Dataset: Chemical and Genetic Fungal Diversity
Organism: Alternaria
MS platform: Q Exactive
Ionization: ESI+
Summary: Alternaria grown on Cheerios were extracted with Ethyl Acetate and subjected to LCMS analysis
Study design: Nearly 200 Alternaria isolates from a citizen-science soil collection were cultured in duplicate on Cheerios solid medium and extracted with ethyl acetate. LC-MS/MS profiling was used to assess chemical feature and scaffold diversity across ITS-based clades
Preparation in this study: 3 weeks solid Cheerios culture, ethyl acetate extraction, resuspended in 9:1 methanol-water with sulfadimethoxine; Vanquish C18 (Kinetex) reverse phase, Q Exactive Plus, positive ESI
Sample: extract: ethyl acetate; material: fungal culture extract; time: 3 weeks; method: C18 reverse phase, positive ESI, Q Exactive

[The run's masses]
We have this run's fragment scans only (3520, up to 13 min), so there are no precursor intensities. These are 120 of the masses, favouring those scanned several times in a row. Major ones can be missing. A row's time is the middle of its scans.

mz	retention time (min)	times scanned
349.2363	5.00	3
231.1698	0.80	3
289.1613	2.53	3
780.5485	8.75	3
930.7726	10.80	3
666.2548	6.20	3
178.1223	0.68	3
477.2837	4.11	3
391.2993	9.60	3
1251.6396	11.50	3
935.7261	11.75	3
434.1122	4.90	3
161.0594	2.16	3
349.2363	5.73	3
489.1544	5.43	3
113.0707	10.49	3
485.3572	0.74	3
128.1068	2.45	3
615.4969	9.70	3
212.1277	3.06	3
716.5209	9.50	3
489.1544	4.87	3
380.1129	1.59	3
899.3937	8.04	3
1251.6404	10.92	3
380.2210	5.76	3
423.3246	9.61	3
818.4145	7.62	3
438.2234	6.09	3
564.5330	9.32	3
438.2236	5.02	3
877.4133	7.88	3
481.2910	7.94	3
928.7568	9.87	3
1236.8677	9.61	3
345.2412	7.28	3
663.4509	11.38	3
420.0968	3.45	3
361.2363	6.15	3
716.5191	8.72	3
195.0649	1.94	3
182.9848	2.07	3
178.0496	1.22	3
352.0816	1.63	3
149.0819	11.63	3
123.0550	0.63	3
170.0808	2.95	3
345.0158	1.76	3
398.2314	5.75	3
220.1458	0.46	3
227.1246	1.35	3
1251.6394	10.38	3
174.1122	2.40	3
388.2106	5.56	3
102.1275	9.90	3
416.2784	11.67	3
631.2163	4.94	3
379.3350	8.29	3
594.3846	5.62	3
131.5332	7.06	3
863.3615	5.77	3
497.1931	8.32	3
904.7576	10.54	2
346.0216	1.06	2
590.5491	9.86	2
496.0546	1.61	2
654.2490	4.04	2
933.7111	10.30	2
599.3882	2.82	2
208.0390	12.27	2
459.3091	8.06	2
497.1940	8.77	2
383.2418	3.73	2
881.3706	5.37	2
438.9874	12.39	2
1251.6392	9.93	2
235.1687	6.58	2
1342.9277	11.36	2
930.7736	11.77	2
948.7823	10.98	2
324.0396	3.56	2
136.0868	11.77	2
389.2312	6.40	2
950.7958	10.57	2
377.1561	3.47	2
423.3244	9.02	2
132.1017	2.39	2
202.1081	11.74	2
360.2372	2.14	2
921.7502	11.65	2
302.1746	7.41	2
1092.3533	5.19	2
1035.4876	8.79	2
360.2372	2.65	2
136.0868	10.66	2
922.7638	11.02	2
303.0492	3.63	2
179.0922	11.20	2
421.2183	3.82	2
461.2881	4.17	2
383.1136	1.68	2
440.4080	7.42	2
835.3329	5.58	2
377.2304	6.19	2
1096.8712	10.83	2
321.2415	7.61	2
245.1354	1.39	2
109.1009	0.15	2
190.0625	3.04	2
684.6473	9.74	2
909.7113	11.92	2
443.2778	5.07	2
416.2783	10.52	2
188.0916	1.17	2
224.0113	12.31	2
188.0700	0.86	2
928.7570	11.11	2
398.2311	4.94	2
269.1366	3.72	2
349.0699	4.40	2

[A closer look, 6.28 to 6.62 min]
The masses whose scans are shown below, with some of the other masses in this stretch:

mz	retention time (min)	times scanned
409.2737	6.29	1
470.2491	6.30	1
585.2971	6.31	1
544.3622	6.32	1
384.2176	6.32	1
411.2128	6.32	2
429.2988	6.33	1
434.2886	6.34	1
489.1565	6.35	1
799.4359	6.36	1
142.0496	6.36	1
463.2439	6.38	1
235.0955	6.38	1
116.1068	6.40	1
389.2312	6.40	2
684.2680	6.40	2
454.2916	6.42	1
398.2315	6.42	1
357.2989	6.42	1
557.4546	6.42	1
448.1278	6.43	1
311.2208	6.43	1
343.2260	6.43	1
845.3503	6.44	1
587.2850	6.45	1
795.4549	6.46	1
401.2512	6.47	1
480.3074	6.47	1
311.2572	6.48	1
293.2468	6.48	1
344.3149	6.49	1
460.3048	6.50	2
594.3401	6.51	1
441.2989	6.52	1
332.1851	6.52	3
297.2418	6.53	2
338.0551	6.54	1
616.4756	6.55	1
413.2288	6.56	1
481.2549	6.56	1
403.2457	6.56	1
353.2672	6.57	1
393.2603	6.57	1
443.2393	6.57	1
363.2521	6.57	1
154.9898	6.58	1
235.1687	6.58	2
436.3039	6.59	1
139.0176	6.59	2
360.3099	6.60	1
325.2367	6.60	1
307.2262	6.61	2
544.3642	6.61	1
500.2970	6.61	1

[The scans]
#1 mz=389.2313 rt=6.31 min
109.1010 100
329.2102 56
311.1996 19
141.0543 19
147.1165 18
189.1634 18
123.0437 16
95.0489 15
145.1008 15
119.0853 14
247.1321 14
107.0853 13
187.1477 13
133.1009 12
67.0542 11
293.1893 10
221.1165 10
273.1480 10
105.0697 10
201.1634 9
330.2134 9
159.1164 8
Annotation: Ion formula C23H33O5+; adduct and structure open. (p = 1.00). Class: Prenol lipids.
Annotated peaks:
- 329.2102 = C21H29O3+ loss of C2H4O2
- 311.1996 = C21H27O2+ loss of C2H6O3
- 293.1893 = C21H25O+
- 273.1480 = C17H21O3+
- 247.1321 = C15H19O3+
- 221.1165 = C13H17O3+
- 201.1634 = C15H21+
- 189.1634 = C14H21+
- 187.1477 = C14H19+
- 159.1164 = C12H15+
- 147.1165 = C11H15+
- 145.1008 = C11H13+
- 141.0543 = C7H9O3+
- 133.1009 = C10H13+
- 123.0437 = C7H7O2+
- 119.0853 = C9H11+
- 109.1010 = C8H13+
- 107.0853 = C8H11+
- 105.0697 = C8H9+
- 95.0489 = C6H7O+
- 67.0542 = C5H7+

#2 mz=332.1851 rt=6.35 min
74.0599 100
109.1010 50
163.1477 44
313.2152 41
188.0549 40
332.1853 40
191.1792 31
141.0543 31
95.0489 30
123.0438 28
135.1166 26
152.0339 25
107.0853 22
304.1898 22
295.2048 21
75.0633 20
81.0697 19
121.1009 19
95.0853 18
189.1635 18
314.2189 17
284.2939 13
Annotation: Ion formula C19H26NO4+; adduct and structure open. (p = 0.94).
Annotated peaks:
- 332.1853 = precursor
- 304.1898 = C18H26NO3+ loss of CO
- 191.1792 = C14H23+
- 189.1635 = C14H21+
- 163.1477 = C12H19+
- 152.0339 = C7H6NO3+
- 141.0543 = C7H9O3+
- 135.1166 = C10H15+
- 123.0438 = C7H7O2+
- 121.1009 = C9H13+
- 109.1010 = C8H13+
- 107.0853 = C8H11+
- 95.0853 = C7H11+
- 95.0489 = C6H7O+
- 81.0697 = C6H9+
- 74.0599 = C3H8NO+

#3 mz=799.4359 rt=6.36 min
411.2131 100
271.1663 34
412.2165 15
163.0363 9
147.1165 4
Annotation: Ion C46H64NaO10+, likely [2M+Na]+ of C23H32O5; structure open. (p = 0.80). Class: Prenol lipids. This ion alone may not settle the call.
Annotated peaks:
- 411.2131 = C23H32NaO5+
- 271.1663 = C16H24NaO2+
- 163.0363 = C7H8NaO3+
- 147.1165 = C11H15+

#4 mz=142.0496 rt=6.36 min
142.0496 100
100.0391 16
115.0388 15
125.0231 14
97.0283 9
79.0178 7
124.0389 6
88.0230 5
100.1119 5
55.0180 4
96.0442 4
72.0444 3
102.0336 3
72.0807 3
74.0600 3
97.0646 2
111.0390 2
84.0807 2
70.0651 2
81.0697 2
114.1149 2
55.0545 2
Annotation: Ion formula C6H8NO3+; adduct and structure open. (p = 0.99).
Annotated peaks:
- 142.0496 = precursor
- 125.0231 = C6H5O3+ loss of NH3
- 124.0389 = C6H6NO2+ loss of H2O
- 115.0388 = C5H7O3+ loss of HCN
- 100.0391 = C4H6NO2+ loss of C2H2O
- 97.0283 = C5H5O2+ loss of CH3NO
- 96.0442 = C5H6NO+ loss of CH2O2
- 79.0178 = C5H3O+ loss of CH5NO2
- 72.0444 = C3H6NO+ loss of C3H2O2
- 70.0651 = C4H8N+ loss of C2O3
- 55.0545 = C4H7+ loss of C2HNO3
- 55.0180 = C3H3O+ loss of C3H5NO2

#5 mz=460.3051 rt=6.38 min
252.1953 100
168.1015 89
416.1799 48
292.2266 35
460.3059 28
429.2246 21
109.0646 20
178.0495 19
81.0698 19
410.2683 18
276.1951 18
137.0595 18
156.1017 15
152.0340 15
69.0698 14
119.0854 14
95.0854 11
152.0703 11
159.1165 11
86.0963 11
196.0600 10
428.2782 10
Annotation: Ion formula C27H42NO5+; adduct and structure open. (p = 0.94).
Annotated peaks:
- 460.3059 = precursor
- 428.2782 = C26H38NO4+ loss of CH4O
- 410.2683 = C26H36NO3+
- 292.2266 = C18H30NO2+
- 276.1951 = C17H26NO2+
- 252.1953 = C15H26NO2+
- 196.0600 = C9H10NO4+
- 178.0495 = C9H8NO3+
- 168.1015 = C9H14NO2+
- 159.1165 = C12H15+
- 156.1017 = C8H14NO2+
- 152.0703 = C8H10NO2+
- 152.0340 = C7H6NO3+
- 137.0595 = C8H9O2+
- 119.0854 = C9H11+
- 109.0646 = C7H9O+
- 95.0854 = C7H11+
- 86.0963 = C5H12N+
- 81.0698 = C6H9+
- 69.0698 = C5H9+

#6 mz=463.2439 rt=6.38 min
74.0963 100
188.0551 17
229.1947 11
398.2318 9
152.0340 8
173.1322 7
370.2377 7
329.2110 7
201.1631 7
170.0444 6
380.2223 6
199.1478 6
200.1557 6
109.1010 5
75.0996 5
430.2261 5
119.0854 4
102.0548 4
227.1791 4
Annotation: Tentative composition C27H36NaO5+. A better scan would help confirm this. Some main peaks are unassigned, so the spectrum may be mixed.

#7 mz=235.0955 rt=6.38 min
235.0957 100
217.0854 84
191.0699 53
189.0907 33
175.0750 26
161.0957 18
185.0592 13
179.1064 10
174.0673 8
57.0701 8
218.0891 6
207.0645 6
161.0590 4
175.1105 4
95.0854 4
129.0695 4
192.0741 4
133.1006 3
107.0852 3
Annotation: Ion C13H15O4+, likely [M+H]+ of C13H14O4; structure open. (p = 0.84).
Annotated peaks:
- 235.0957 = precursor
- 217.0854 = C13H13O3+ loss of H2O
- 207.0645 = C11H11O4+ loss of C2H4
- 191.0699 = C11H11O3+ loss of C2H4O
- 189.0907 = C12H13O2+ loss of CH2O2
- 185.0592 = C12H9O2+
- 179.1064 = C11H15O2+ loss of C2O2
- 175.0750 = C11H11O2+ loss of C2H4O2
- 161.0957 = C11H13O+ loss of C2H2O3
- 161.0590 = C10H9O2+ loss of C3H6O2
- 133.1006 = C10H13+
- 129.0695 = C10H9+
- 107.0852 = C8H11+
- 95.0854 = C7H11+
- 57.0701 = C4H9+

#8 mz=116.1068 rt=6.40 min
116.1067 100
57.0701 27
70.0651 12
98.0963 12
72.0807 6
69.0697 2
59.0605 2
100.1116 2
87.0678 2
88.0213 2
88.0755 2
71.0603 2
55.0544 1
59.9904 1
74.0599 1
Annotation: Ion formula C6H14NO+; adduct and structure open. (p = 1.00).
Annotated peaks:
- 116.1067 = precursor
- 98.0963 = C6H12N+ loss of H2O
- 88.0755 = C4H10NO+ loss of C2H4
- 74.0599 = C3H8NO+ loss of C3H6
- 72.0807 = C4H10N+ loss of C2H4O
- 70.0651 = C4H8N+ loss of C2H6O
- 69.0697 = C5H9+ loss of CH5NO
- 57.0701 = C4H9+ loss of C2H5NO
- 55.0544 = C4H7+ loss of C2H7NO

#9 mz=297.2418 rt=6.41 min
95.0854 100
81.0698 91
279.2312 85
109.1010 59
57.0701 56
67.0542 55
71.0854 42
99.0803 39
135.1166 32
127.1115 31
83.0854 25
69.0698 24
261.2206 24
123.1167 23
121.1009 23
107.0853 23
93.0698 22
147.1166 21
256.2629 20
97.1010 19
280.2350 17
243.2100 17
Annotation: Ion formula C18H33O3+; adduct and structure open. (p = 1.00).
Annotated peaks:
- 279.2312 = C18H31O2+ loss of H2O
- 261.2206 = C18H29O+ loss of 2 H2O
- 243.2100 = C18H27+ loss of 3 H2O
- 147.1166 = C11H15+
- 135.1166 = C10H15+
- 127.1115 = C8H15O+
- 123.1167 = C9H15+
- 121.1009 = C9H13+
- 109.1010 = C8H13+
- 107.0853 = C8H11+
- 99.0803 = C6H11O+
- 97.1010 = C7H13+
- 95.0854 = C7H11+
- 93.0698 = C7H9+
- 83.0854 = C6H11+
- 81.0698 = C6H9+
- 71.0854 = C5H11+
- 69.0698 = C5H9+
- 67.0542 = C5H7+
- 57.0701 = C4H9+

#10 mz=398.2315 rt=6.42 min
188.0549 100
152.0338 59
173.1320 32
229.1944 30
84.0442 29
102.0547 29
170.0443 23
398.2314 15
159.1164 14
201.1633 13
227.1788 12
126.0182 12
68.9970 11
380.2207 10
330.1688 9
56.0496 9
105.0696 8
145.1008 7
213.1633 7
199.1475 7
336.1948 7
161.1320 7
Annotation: Ion C24H32NO4+, likely [M+H]+ of C24H31NO4; structure open. (p = 0.94). Class: Pyrrolines.
Annotated peaks:
- 398.2314 = precursor
- 380.2207 = C24H30NO3+ loss of H2O
- 336.1948 = C22H26NO2+ loss of C2H6O2
- 330.1688 = C19H24NO4+ loss of C5H8
- 229.1944 = C17H25+
- 227.1788 = C17H23+
- 213.1633 = C16H21+
- 201.1633 = C15H21+
- 199.1475 = C15H19+
- 173.1320 = C13H17+
- 170.0443 = C7H8NO4+
- 161.1320 = C12H17+
- 159.1164 = C12H15+
- 152.0338 = C7H6NO3+
- 145.1008 = C11H13+
- 126.0182 = C5H4NO3+
- 105.0696 = C8H9+
- 102.0547 = C4H8NO2+
- 84.0442 = C4H6NO+
- 68.9970 = C3HO2+
- 56.0496 = C3H6N+
Candidates for C24H31NO4 [M+H]+, with the chance of each:
- Altercrasin E, CC=CC1C=C2C=CC3CC(C)CCC3C2(C)C(=O)C12C(=O)NC(C(C)O)C2=O (15%)
- CC=CC=CC1C=CC2CC(C)C=CC2C1(C)C(O)=C1C(=O)NC(C(C)O)C1=O (in silico) (10%)
- none of these (75%)

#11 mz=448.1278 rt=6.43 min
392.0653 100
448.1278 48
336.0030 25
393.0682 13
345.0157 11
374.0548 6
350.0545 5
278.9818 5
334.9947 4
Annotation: Likely metal adduct ion. (p = 0.50)

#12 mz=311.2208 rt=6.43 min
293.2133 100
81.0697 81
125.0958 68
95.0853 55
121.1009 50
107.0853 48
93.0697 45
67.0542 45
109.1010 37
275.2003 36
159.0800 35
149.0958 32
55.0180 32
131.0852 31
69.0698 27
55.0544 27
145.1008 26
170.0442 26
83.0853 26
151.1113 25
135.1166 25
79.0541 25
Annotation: Ion formula C18H31O4+; adduct and structure open. (p = 1.00).
Annotated peaks:
- 275.2003 = C18H27O2+ loss of 2 H2O
- 159.0800 = C11H11O+
- 151.1113 = C10H15O+
- 149.0958 = C10H13O+
- 145.1008 = C11H13+
- 135.1166 = C10H15+
- 131.0852 = C10H11+
- 125.0958 = C8H13O+
- 121.1009 = C9H13+
- 109.1010 = C8H13+
- 107.0853 = C8H11+
- 95.0853 = C7H11+
- 93.0697 = C7H9+
- 83.0853 = C6H11+
- 81.0697 = C6H9+
- 79.0541 = C6H7+
- 69.0698 = C5H9+
- 67.0542 = C5H7+
- 55.0544 = C4H7+
- 55.0180 = C3H3O+

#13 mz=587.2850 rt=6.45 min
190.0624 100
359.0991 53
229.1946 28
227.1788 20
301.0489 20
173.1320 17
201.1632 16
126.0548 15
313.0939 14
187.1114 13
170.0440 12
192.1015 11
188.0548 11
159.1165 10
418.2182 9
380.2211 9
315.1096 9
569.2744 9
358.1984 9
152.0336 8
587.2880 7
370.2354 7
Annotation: Tentative composition C33H39N4O6+. This spectrum alone may not be enough to confirm it. (p = 0.67).
Annotated peaks:
- 587.2880 = precursor
- 569.2744 = C33H37N4O5+ loss of H2O
- 380.2211 = C24H30NO3+
- 359.0991 = C16H15N4O6+
- 313.0939 = C17H15NO5+•
- 229.1946 = C17H25+
- 227.1788 = C17H23+
- 201.1632 = C15H21+
- 192.1015 = C11H14NO2+
- 190.0624 = C11H10O3+•
- 188.0548 = C7H10NO5+
- 187.1114 = C13H15O+
- 173.1320 = C13H17+
- 170.0440 = C7H8NO4+
- 159.1165 = C12H15+
- 152.0336 = C7H6NO3+
- 126.0548 = C6H8NO2+

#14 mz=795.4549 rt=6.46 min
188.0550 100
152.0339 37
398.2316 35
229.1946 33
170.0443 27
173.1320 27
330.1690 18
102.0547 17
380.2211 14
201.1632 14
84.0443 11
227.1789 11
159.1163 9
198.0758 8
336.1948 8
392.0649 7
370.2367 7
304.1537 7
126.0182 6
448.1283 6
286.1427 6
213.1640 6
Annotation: Elutes with scan 10, and together they fit one molecule, C24H31NO4, as [M+H]+ there and [2M+H]+ here. The ion is then C48H63N2O8+.
Annotated peaks:
- 398.2316 = C24H32NO4+
- 380.2211 = C24H30NO3+
- 370.2367 = C23H32NO3+
- 336.1948 = C22H26NO2+
- 330.1690 = C19H24NO4+
- 304.1537 = C17H22NO4+
- 286.1427 = C17H20NO3+
- 229.1946 = C17H25+
- 227.1789 = C17H23+
- 213.1640 = C16H21+
- 201.1632 = C15H21+
- 198.0758 = C9H12NO4+
- 188.0550 = C7H10NO5+
- 173.1320 = C13H17+
- 170.0443 = C7H8NO4+
- 159.1163 = C12H15+
- 152.0339 = C7H6NO3+
- 126.0182 = C5H4NO3+
- 102.0547 = C4H8NO2+
- 84.0443 = C4H6NO+
Candidates for C24H31NO4 [2M+H]+, with the chance of each:
- Altercrasin E, CC=CC1C=C2C=CC3CC(C)CCC3C2(C)C(=O)C12C(=O)NC(C(C)O)C2=O (12%)
- CC=CC=CC1C=CC2CC(C)C=CC2C1(C)C(O)=C1C(=O)NC(C(C)O)C1=O (in silico) (7%)
- none of these (81%)

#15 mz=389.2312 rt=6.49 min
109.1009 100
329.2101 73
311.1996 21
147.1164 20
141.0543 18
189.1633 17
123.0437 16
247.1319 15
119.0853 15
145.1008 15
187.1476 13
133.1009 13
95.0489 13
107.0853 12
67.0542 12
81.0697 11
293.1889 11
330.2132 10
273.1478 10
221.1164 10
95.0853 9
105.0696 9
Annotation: Appears at about the same time as scan 3, and the two masses fit one molecule, C23H32O5, as [2M+Na]+ there and [M+H]+ here. The ion is then C23H33O5+.
Annotated peaks:
- 329.2101 = C21H29O3+ loss of C2H4O2
- 311.1996 = C21H27O2+ loss of C2H6O3
- 293.1889 = C21H25O+
- 273.1478 = C17H21O3+
- 247.1319 = C15H19O3+
- 221.1164 = C13H17O3+
- 189.1633 = C14H21+
- 187.1476 = C14H19+
- 147.1164 = C11H15+
- 145.1008 = C11H13+
- 141.0543 = C7H9O3+
- 133.1009 = C10H13+
- 123.0437 = C7H7O2+
- 119.0853 = C9H11+
- 109.1009 = C8H13+
- 107.0853 = C8H11+
- 105.0696 = C8H9+
- 95.0853 = C7H11+
- 95.0489 = C6H7O+
- 81.0697 = C6H9+
- 67.0542 = C5H7+
Candidates for C23H32O5 [M+H]+, with the chance of each:
- Tricycloalternarene b, CC(=O)OCC(C)=CCCC(C)C1=CCC2(C)OC3=C(CC12)C(=O)C(O)CC3 (11%)
- CC(=O)OC(C)(C)C=CCC(C)C1=CCC2(C)OC3=C(CC12)C(=O)C(O)CC3 (in silico) (4%)
- CC(=O)OCC(C)=CCCC(C)C1=CCC2(C)OC3=C(CC12)C(=O)CCC3O (in silico) (4%)
- none of these (81%)

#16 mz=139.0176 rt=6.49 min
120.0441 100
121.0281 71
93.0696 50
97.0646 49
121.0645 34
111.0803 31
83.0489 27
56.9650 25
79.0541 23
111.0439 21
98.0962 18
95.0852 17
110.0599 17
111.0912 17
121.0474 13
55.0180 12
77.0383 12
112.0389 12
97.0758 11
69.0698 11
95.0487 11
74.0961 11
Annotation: Reads as calcium adduct ion (CaC4H7N2O+). A better scan would help confirm this. (p = 0.77)

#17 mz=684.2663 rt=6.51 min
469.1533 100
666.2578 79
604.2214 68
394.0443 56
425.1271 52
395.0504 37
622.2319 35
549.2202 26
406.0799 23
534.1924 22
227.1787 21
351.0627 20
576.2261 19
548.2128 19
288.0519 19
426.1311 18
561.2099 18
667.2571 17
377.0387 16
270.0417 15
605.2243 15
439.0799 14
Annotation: Precursor loses H2O to 666.2578. Candidate ion formulas, none certain: C39H39N3NaO7+, score 0.39. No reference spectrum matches.

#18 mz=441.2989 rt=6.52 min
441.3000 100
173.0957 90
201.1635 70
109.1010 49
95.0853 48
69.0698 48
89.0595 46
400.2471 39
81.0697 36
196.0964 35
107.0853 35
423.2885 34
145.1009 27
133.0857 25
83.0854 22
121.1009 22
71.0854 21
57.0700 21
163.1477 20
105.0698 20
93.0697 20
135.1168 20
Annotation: Ion C28H41O4+, likely [M+H]+ of C28H40O4; structure open. (p = 0.78). Class: Steroids and steroid derivatives.
Annotated peaks:
- 441.3000 = precursor
- 423.2885 = C28H39O3+ loss of H2O
- 201.1635 = C15H21+
- 173.0957 = C12H13O+
- 163.1477 = C12H19+
- 145.1009 = C11H13+
- 135.1168 = C10H15+
- 121.1009 = C9H13+
- 109.1010 = C8H13+
- 107.0853 = C8H11+
- 105.0698 = C8H9+
- 95.0853 = C7H11+
- 93.0697 = C7H9+
- 83.0854 = C6H11+
- 81.0697 = C6H9+
- 71.0854 = C5H11+
- 69.0698 = C5H9+
- 57.0700 = C4H9+

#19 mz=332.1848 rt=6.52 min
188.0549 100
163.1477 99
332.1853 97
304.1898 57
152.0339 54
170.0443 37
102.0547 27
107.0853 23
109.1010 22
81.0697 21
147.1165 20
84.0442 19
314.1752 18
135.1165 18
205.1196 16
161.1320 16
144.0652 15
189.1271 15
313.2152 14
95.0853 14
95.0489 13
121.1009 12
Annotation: Ion formula C19H26NO4+; adduct and structure open. (p = 1.00).
Annotated peaks:
- 332.1853 = precursor
- 314.1752 = C19H24NO3+ loss of H2O
- 304.1898 = C18H26NO3+ loss of CO
- 189.1271 = C13H17O+
- 170.0443 = C7H8NO4+
- 163.1477 = C12H19+
- 161.1320 = C12H17+
- 152.0339 = C7H6NO3+
- 147.1165 = C11H15+
- 144.0652 = C6H10NO3+
- 135.1165 = C10H15+
- 121.1009 = C9H13+
- 109.1010 = C8H13+
- 107.0853 = C8H11+
- 102.0547 = C4H8NO2+
- 95.0853 = C7H11+
- 95.0489 = C6H7O+
- 84.0442 = C4H6NO+
- 81.0697 = C6H9+

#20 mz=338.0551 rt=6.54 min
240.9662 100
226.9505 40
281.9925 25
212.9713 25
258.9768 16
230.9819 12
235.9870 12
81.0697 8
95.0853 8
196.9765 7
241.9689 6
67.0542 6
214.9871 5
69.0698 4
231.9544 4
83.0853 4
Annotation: Likely inorganic or metal-containing ion. (p = 0.80)

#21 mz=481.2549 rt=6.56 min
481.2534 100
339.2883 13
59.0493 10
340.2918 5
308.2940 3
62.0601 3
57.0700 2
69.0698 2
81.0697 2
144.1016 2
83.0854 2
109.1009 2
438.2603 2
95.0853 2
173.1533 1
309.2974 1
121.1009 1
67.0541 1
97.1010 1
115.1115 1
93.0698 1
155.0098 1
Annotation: Ion formula C27H38NaO6+; adduct and structure open. This ion alone may not settle the call.

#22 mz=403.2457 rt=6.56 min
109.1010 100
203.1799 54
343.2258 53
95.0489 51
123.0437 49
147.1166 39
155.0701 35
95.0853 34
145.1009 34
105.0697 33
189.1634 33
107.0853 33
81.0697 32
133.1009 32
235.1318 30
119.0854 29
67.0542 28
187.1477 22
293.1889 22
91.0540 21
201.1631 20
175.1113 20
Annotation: Ion C24H35O5+, likely [M+H]+ of C24H34O5; structure open. (p = 0.78). Class: Prenol lipids.
Annotated peaks:
- 343.2258 = C22H31O3+ loss of C2H4O2
- 293.1889 = C21H25O+
- 235.1318 = C14H19O3+
- 203.1799 = C15H23+
- 201.1631 = C15H21+
- 189.1634 = C14H21+
- 187.1477 = C14H19+
- 175.1113 = C12H15O+
- 155.0701 = C8H11O3+
- 147.1166 = C11H15+
- 145.1009 = C11H13+
- 133.1009 = C10H13+
- 123.0437 = C7H7O2+
- 119.0854 = C9H11+
- 109.1010 = C8H13+
- 107.0853 = C8H11+
- 105.0697 = C8H9+
- 95.0853 = C7H11+
- 95.0489 = C6H7O+
- 91.0540 = C7H7+
- 81.0697 = C6H9+
- 67.0542 = C5H7+

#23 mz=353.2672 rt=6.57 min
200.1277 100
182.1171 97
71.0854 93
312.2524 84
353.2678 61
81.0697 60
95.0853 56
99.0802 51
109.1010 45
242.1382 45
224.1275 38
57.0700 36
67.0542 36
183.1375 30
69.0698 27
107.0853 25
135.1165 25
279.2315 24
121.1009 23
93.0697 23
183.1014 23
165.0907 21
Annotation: Ion formula C21H37O4+; adduct and structure open. (p = 0.94).
Annotated peaks:
- 353.2678 = precursor
- 279.2315 = C18H31O2+ loss of C3H6O2
- 183.1375 = C11H19O2+
- 183.1014 = C10H15O3+
- 165.0907 = C10H13O2+
- 135.1165 = C10H15+
- 121.1009 = C9H13+
- 109.1010 = C8H13+
- 107.0853 = C8H11+
- 99.0802 = C6H11O+
- 95.0853 = C7H11+
- 93.0697 = C7H9+
- 81.0697 = C6H9+
- 71.0854 = C5H11+
- 69.0698 = C5H9+
- 67.0542 = C5H7+
- 57.0700 = C4H9+

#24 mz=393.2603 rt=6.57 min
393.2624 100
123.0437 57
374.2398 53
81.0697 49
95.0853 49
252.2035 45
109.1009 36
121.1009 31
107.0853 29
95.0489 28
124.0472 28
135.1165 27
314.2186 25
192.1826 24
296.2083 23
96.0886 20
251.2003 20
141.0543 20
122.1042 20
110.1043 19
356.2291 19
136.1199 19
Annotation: Tentative composition C21H38NaO5+. A better scan would help confirm this.

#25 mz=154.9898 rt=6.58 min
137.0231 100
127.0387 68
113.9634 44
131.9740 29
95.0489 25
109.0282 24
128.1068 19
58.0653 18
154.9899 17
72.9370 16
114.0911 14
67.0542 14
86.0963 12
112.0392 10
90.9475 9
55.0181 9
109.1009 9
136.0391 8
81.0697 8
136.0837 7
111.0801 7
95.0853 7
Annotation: Reads as iron adduct ion (FeC4H7N2O+). (p = 0.93)

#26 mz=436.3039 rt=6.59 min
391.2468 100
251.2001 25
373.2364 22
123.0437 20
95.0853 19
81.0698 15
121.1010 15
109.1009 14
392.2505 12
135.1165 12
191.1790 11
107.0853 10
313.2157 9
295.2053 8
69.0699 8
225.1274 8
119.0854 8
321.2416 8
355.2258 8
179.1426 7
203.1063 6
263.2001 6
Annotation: Ion C25H42NO5+, likely [M+NH4]+ of C25H38O5; structure open. (p = 0.77).
Annotated peaks:
- 391.2468 = C23H35O5+ loss of C2H7N
- 373.2364 = C23H33O4+
- 355.2258 = C23H31O3+
- 321.2416 = C20H33O3+
- 263.2001 = C17H27O2+
- 251.2001 = C16H27O2+
- 225.1274 = C16H17O+
- 203.1063 = C13H15O2+
- 191.1790 = C14H23+
- 179.1426 = C12H19O+
- 135.1165 = C10H15+
- 123.0437 = C7H7O2+
- 121.1010 = C9H13+
- 119.0854 = C9H11+
- 109.1009 = C8H13+
- 107.0853 = C8H11+
- 95.0853 = C7H11+
- 81.0698 = C6H9+
- 69.0699 = C5H9+

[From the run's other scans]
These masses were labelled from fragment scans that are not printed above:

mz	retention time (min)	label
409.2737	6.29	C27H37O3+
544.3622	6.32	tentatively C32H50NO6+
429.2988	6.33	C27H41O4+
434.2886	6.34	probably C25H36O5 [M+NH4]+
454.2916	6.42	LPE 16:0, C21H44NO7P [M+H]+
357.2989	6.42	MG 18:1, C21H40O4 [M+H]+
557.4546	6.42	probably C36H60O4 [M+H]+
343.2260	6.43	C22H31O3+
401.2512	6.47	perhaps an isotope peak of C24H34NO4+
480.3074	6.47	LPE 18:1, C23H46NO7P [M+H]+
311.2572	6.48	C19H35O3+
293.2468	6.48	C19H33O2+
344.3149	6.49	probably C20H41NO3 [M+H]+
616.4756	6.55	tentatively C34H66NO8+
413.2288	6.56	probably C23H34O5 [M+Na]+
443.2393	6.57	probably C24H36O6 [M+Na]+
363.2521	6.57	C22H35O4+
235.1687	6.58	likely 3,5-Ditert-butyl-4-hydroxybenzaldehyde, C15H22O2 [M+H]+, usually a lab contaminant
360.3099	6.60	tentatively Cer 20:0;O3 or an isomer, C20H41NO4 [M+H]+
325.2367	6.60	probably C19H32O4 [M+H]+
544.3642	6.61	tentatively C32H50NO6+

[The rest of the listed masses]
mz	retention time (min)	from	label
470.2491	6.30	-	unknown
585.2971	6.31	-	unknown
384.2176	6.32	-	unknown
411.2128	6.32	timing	probably [M+Na]+ of the molecule that gives 389.2312 (C23H32O5)
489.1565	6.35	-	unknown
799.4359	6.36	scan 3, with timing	probably [2M+Na]+ of the molecule that gives 389.2312 (C23H32O5)
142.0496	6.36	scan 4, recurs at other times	C6H8NO3+ (perhaps background, or a peak's tail)
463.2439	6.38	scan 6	tentatively C27H36NaO5+ (the spectrum may be mixed)
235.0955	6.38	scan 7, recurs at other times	probably C13H14O4 [M+H]+ (perhaps background, or a peak's tail)
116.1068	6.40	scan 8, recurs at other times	C6H14NO+ (perhaps background, or a peak's tail)
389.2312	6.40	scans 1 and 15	probably C23H32O5 [M+H]+
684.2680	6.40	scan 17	unknown
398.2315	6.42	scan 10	probably C24H31NO4 [M+H]+
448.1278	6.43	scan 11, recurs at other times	probably a metal adduct ion (perhaps background, or a peak's tail)
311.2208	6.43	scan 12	C18H31O4+
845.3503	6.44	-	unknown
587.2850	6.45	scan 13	tentatively C33H39N4O6+
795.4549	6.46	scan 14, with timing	probably [2M+H]+ of the molecule that gives 398.2315 (C24H31NO4)
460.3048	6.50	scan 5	C27H42NO5+
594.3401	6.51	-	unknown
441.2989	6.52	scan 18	probably C28H40O4 [M+H]+
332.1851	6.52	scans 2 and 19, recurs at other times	C19H26NO4+ (perhaps background, or a peak's tail)
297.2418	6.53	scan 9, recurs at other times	C18H33O3+ (perhaps background, or a peak's tail)
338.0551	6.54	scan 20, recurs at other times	probably an inorganic or metal-containing ion (perhaps background, or a peak's tail)
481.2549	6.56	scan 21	probably C27H38NaO6+
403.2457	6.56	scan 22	probably C24H34O5 [M+H]+
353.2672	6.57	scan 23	C21H37O4+
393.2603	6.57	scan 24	tentatively C21H38NaO5+
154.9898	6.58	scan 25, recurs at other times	probably an iron adduct ion (perhaps background, or a peak's tail)
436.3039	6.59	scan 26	probably C25H38O5 [M+NH4]+
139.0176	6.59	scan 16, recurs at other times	probably a calcium adduct ion (perhaps background, or a peak's tail)
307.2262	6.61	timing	probably [M+H-H2O]+ of the molecule that gives 325.2367 (C19H32O4)
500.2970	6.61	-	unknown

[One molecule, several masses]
- At 6.40 min, 3 masses probably come from one molecule, C23H32O5: 389.2312 [M+H]+, 411.2128 [M+Na]+ and 799.4359 [2M+Na]+.
- At 6.42 min, 2 masses probably come from one molecule, C24H31NO4: 398.2315 [M+H]+ and 795.4549 [2M+H]+.
- At 6.60 min, 2 masses probably come from one molecule, C19H32O4: 325.2367 [M+H]+ and 307.2262 [M+H-H2O]+.